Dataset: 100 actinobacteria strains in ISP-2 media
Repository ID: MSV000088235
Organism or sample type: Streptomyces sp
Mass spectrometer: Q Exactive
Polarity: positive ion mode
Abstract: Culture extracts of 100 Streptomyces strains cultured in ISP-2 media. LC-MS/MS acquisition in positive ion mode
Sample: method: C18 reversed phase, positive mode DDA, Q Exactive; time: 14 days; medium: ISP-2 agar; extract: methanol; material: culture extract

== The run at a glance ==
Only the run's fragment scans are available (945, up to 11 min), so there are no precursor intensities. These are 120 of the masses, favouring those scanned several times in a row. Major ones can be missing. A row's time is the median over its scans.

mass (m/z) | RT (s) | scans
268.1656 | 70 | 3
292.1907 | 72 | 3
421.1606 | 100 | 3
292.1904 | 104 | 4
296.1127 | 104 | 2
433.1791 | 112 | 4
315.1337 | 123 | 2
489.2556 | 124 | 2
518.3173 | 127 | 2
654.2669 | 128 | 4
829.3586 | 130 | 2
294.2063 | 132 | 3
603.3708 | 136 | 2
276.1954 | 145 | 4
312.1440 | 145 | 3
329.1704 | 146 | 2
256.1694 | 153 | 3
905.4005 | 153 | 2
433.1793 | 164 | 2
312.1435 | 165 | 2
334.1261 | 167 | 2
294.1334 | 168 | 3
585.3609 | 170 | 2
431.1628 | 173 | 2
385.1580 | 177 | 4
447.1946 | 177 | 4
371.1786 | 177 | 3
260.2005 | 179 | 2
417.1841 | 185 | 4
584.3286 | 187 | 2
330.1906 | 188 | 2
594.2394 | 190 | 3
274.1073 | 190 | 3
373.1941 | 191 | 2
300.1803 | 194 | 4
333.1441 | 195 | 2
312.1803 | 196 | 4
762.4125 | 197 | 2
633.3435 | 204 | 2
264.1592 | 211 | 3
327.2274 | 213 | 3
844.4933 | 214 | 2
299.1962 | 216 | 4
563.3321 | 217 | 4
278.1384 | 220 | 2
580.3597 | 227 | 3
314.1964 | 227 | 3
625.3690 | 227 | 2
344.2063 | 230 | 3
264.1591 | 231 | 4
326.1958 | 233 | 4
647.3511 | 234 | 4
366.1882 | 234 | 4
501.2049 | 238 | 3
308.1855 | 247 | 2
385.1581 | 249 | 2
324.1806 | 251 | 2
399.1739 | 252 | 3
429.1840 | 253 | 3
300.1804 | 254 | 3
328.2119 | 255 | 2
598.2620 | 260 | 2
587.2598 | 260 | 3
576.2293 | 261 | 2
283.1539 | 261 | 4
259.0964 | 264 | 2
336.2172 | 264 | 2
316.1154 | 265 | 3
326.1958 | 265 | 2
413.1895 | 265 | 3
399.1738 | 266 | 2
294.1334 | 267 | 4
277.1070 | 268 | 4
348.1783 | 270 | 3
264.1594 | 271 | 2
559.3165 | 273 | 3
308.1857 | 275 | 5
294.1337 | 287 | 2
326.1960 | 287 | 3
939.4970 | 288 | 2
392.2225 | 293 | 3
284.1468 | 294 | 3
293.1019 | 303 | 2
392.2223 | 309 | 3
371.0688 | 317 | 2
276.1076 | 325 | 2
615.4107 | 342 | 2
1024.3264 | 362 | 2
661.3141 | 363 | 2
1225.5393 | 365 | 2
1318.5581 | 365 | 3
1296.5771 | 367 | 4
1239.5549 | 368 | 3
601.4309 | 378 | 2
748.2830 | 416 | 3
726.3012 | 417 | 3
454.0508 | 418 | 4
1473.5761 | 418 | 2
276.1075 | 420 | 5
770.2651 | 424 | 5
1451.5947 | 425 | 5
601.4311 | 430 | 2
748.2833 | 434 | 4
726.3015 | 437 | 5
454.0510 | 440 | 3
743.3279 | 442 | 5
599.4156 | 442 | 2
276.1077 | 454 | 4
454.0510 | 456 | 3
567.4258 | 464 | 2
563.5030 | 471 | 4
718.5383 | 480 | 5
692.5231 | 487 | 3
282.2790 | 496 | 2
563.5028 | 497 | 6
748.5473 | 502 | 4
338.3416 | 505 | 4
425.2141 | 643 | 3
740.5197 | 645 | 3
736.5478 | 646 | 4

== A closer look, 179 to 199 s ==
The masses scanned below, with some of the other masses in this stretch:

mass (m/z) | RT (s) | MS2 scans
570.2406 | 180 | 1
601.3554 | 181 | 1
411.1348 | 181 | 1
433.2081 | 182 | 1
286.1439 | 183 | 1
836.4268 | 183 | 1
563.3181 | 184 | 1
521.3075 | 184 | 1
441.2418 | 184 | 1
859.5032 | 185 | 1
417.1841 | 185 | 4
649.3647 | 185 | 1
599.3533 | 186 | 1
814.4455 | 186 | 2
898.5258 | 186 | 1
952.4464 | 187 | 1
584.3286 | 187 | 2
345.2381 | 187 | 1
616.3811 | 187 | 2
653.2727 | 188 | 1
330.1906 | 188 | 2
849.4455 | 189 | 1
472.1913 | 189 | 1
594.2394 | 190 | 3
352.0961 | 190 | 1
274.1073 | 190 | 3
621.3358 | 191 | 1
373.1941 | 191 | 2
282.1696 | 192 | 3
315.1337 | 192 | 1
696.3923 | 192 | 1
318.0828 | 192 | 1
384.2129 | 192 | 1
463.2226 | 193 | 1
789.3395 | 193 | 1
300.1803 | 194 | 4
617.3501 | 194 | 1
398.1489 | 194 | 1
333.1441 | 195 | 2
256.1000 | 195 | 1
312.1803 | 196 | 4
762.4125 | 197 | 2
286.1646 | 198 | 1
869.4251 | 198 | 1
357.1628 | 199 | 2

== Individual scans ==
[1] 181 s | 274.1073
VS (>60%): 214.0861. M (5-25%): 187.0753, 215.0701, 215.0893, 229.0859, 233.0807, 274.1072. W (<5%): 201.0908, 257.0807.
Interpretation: Fragments: 215.0701 C13H11O3+, 214.0861 C13H12NO2+, 187.0753 C12H11O2+. Ion formula C15H16NO4+; adduct and structure open.

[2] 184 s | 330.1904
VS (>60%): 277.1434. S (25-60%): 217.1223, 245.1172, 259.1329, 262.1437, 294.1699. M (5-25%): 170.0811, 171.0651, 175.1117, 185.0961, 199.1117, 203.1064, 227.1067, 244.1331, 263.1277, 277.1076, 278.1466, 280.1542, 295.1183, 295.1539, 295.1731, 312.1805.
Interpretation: Assigned product ions: 294.1699 C16H24NO4+, 277.1434 C16H21O4+, 245.1172 C15H17O3+, 217.1223 C14H17O2+. Likely formula C16H27NO6 ([M+H]+, ion C16H28NO6+).

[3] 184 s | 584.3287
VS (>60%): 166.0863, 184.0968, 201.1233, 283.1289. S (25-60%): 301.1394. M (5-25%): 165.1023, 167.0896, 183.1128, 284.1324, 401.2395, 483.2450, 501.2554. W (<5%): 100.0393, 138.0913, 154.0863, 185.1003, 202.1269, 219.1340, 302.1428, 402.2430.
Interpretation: Fragment formulas: 283.1289 C13H19N2O5+, 201.1233 C9H17N2O3+, 184.0968 C9H14NO3+, 166.0863 C9H12NO2+. Likely formula C27H45N5O9 ([M+H]+, ion C27H46N5O9+).

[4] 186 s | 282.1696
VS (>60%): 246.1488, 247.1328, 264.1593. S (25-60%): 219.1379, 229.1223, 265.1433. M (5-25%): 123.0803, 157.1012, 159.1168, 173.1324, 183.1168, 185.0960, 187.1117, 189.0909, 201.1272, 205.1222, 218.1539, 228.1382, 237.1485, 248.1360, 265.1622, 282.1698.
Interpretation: Neutral losses: H3N (ammonia) to 265.1433, H2O (water) to 264.1593, H4O2 (two waters) to 246.1488. [M+H]+, C15H23NO4, CC1CC(C)C(=O)C(C(O)CC2CC(=O)NC(=O)C2)C1, Cycloheximide [level 2]. (Piperidines)

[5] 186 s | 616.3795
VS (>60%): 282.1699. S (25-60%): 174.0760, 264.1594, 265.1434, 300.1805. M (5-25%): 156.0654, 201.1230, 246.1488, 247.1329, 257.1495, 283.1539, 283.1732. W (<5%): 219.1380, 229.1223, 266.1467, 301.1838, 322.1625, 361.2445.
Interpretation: Tentative composition C30H54N3O10+. Another ion of the same compound would help confirm this.

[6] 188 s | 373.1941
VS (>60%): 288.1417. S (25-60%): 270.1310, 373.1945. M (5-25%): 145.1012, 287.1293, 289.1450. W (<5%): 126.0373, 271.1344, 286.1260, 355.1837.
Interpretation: Formula candidates: C21H29N2O2S+, score 0.55. If right, neutral C21H28N2O2S, [M+H]+. If C21H29N2O2S+: assigned ions: 288.1417 C17H22NOS+, 270.1310 C17H20NS+, 145.1012 C11H13+. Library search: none.

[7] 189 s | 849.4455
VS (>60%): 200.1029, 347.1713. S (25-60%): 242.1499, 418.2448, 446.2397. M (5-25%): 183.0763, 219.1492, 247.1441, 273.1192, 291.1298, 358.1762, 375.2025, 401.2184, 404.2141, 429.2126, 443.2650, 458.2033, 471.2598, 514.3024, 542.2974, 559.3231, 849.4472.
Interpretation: No formula scored well. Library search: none.

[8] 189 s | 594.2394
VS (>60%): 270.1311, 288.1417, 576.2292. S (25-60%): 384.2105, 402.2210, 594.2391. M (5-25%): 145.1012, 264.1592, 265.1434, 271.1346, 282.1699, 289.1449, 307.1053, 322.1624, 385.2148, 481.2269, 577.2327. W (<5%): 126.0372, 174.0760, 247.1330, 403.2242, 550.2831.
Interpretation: Precursor loses H2O to 576.2292. Low-mass fragments fit 145.1012 C11H13+. No formula scored well. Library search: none.

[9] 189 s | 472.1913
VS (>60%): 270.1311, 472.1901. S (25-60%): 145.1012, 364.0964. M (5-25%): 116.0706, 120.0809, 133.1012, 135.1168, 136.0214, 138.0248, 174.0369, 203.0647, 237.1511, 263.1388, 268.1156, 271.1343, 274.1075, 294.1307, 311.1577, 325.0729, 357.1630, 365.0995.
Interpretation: Low-mass fragments fit 145.1012 C11H13+, 135.1168 C10H15+, 133.1012 C10H13+, 120.0809 C8H10N+, 116.0706 C5H10NO2+. Formula candidates: C24H30N3O5S+, score 0.08. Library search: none.

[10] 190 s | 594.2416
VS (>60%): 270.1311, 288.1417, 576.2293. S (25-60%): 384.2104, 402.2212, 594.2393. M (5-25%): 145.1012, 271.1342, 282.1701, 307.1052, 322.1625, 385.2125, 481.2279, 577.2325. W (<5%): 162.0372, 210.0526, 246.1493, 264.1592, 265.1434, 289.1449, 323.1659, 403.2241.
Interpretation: Precursor loses H2O to 576.2293. Low-mass fragments fit 145.1012 C11H13+. Formula candidates: C29H35F3N3O7+, score 0.14. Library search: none.

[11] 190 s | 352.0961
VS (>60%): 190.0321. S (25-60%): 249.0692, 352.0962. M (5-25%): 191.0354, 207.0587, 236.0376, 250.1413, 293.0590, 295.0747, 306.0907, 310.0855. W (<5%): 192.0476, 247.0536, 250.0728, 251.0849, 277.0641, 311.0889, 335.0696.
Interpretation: Peaks explained: 310.0855 C13H16N3O4S+, 293.0590 C13H13N2O4S+, 249.0692 C12H13N2O2S+, 190.0321 C10H8NOS+. Likely formula C15H17N3O5S ([M+H]+, ion C15H18N3O5S+). Likely class: Carboxylic acids and derivatives.

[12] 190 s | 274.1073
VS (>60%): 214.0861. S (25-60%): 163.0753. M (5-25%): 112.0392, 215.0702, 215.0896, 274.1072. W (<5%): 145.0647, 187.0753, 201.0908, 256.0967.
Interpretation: Fragments: 214.0861 C13H12NO2+, 163.0753 C10H11O2+, 112.0392 C5H6NO2+. Ion formula C15H16NO4+; adduct and structure open.

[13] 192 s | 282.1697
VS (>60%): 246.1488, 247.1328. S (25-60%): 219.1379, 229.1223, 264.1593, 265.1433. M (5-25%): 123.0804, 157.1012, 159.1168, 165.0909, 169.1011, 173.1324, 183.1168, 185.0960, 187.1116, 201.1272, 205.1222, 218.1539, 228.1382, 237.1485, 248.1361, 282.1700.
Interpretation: Losses: H2O (water) to 264.1593, H4O2 (two waters) to 246.1488. Putatively Cycloheximide (C15H23NO4, [M+H]+): CC1CC(C)C(=O)C(C(O)CC2CC(=O)NC(=O)C2)C1. Compound class: Organoheterocyclic compounds / Piperidines.

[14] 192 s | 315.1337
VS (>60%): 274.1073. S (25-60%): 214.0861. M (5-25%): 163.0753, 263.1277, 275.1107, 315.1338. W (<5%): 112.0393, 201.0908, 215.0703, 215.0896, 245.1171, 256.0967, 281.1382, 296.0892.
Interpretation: Fragment formulas: 274.1073 C15H16NO4+, 214.0861 C13H12NO2+. Tentative composition C17H19N2O4+.

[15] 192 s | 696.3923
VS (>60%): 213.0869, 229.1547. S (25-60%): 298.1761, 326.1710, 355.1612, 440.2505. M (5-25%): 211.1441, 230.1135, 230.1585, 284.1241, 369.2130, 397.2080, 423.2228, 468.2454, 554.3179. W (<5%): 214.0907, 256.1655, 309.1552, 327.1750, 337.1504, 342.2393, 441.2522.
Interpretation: Fragments: 468.2454 C21H34N5O7+, 229.1547 C11H21N2O3+, 213.0869 C9H13N2O4+. Tentative composition C32H54N7O10+.

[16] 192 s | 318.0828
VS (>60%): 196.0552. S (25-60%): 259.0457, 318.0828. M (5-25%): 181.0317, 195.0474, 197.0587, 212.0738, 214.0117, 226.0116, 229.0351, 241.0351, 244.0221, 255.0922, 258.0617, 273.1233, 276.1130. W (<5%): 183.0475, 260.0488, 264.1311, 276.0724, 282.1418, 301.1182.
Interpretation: Formula candidates: C13H20NO4S2+, score 0.71. If right, neutral C13H19NO4S2, [M+H]+. If C13H20NO4S2+: fragment formulas: 259.0457 C11H15O3S2+, 229.0351 C10H13O2S2+. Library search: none.

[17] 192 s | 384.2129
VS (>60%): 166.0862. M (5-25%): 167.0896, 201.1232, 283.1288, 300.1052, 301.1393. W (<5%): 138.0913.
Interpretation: Assigned product ions: 301.1393 C13H21N2O6+, 201.1232 C9H17N2O3+, 166.0862 C9H12NO2+. Tentative composition C18H30N3O6+.

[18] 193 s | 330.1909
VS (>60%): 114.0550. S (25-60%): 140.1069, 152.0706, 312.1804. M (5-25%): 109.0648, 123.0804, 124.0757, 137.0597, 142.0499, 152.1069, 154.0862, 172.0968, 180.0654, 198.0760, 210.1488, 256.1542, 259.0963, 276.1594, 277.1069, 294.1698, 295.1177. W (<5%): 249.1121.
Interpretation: Assigned ions: 312.1804 C16H26NO5+, 276.1594 C16H22NO3+, 180.0654 C9H10NO3+, 152.0706 C8H10NO2+, 140.1069 C8H14NO+, 114.0550 C5H8NO2+. Likely formula C16H27NO6 ([M+H]+, ion C16H28NO6+). Likely class: Hydroxy acids and derivatives.
Ranked candidates for C16H27NO6 [M+H]+: CC=C(C)C(O)C(C)C(=O)NCC(=O)C(C)C(O)C(C)C(=O)O (in silico): 19%; other: 81%

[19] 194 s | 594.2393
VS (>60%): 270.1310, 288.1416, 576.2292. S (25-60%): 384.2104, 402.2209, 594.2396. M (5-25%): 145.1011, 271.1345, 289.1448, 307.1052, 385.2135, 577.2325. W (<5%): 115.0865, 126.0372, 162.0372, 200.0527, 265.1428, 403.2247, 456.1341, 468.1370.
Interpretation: Precursor loses H2O to 576.2292. Low-mass fragments fit 145.1011 C11H13+. No formula scored well. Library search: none.

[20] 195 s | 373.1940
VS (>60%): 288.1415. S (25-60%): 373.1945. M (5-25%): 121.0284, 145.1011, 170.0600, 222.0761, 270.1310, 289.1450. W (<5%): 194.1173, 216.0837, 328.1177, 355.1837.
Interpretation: Low-mass fragments fit 145.1011 C11H13+. Formula candidates: C21H29N2O2S+, score 0.50. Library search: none.

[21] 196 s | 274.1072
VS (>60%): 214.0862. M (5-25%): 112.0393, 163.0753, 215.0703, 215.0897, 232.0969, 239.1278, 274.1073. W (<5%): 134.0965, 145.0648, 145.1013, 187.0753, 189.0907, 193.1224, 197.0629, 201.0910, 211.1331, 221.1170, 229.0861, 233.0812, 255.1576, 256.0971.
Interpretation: Assigned ions: 232.0969 C13H14NO3+, 214.0862 C13H12NO2+, 163.0753 C10H11O2+. Ion formula C15H16NO4+; adduct and structure open.

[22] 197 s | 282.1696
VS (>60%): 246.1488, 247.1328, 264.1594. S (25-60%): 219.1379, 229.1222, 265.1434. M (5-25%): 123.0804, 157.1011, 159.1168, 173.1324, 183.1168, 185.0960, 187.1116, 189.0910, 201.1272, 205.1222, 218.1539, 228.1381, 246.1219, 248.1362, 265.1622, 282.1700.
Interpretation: Losses: H2O (water) to 264.1594, H4O2 (two waters) to 246.1488. [M+H]+, C15H23NO4, CC1CC(C)C(=O)C(C(O)CC2CC(=O)NC(=O)C2)C1, Cycloheximide [level 2]. Class: Organoheterocyclic compounds / Piperidines.

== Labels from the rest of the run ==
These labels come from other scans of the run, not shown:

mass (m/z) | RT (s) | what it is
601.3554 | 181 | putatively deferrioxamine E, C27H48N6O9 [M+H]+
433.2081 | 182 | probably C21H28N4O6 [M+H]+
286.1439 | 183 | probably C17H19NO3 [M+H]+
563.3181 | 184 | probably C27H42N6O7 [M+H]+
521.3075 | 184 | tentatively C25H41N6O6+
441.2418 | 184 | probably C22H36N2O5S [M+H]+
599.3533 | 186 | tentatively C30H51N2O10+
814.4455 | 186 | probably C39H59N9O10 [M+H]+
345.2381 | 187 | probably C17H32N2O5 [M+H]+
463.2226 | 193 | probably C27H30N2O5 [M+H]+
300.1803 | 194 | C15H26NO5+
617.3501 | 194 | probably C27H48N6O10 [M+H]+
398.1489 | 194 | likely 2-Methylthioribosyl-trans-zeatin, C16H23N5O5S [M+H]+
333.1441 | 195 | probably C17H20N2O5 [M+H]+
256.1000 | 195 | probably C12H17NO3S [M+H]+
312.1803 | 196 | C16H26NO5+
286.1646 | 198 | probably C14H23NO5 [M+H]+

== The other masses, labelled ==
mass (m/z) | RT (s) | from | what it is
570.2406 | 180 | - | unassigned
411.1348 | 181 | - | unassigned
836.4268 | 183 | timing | probably [M+Na]+ of the molecule that gives 814.4455 (C39H59N9O10)
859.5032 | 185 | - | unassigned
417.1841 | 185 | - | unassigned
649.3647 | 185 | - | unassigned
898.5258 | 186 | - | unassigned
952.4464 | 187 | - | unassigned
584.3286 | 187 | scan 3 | probably C27H45N5O9 [M+H]+
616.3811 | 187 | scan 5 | tentatively C30H54N3O10+
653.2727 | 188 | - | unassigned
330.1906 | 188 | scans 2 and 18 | probably C16H27NO6 [M+H]+
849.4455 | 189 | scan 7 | unassigned
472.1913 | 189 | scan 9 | unassigned
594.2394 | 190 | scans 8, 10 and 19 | unassigned
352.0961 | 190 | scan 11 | probably C15H17N3O5S [M+H]+
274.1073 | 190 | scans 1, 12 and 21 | C15H16NO4+
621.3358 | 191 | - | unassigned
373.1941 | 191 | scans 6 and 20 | unassigned
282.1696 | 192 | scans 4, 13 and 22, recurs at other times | putatively Cycloheximide, C15H23NO4 [M+H]+ (perhaps background, or a peak's tail)
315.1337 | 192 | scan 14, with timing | probably [M+H-H2O]+ of the molecule that gives 333.1441 (C17H20N2O5)
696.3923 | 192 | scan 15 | tentatively C32H54N7O10+
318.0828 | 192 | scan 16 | unassigned
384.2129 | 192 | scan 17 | tentatively C18H30N3O6+
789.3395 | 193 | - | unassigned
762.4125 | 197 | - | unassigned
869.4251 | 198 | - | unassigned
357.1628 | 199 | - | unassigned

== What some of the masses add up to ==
- At 186 s, 2 masses probably come from one molecule, C39H59N9O10: 814.4455 [M+H]+ and 836.4268 [M+Na]+.
- At 195 s, 2 masses probably come from one molecule, C17H20N2O5: 333.1441 [M+H]+ and 315.1337 [M+H-H2O]+.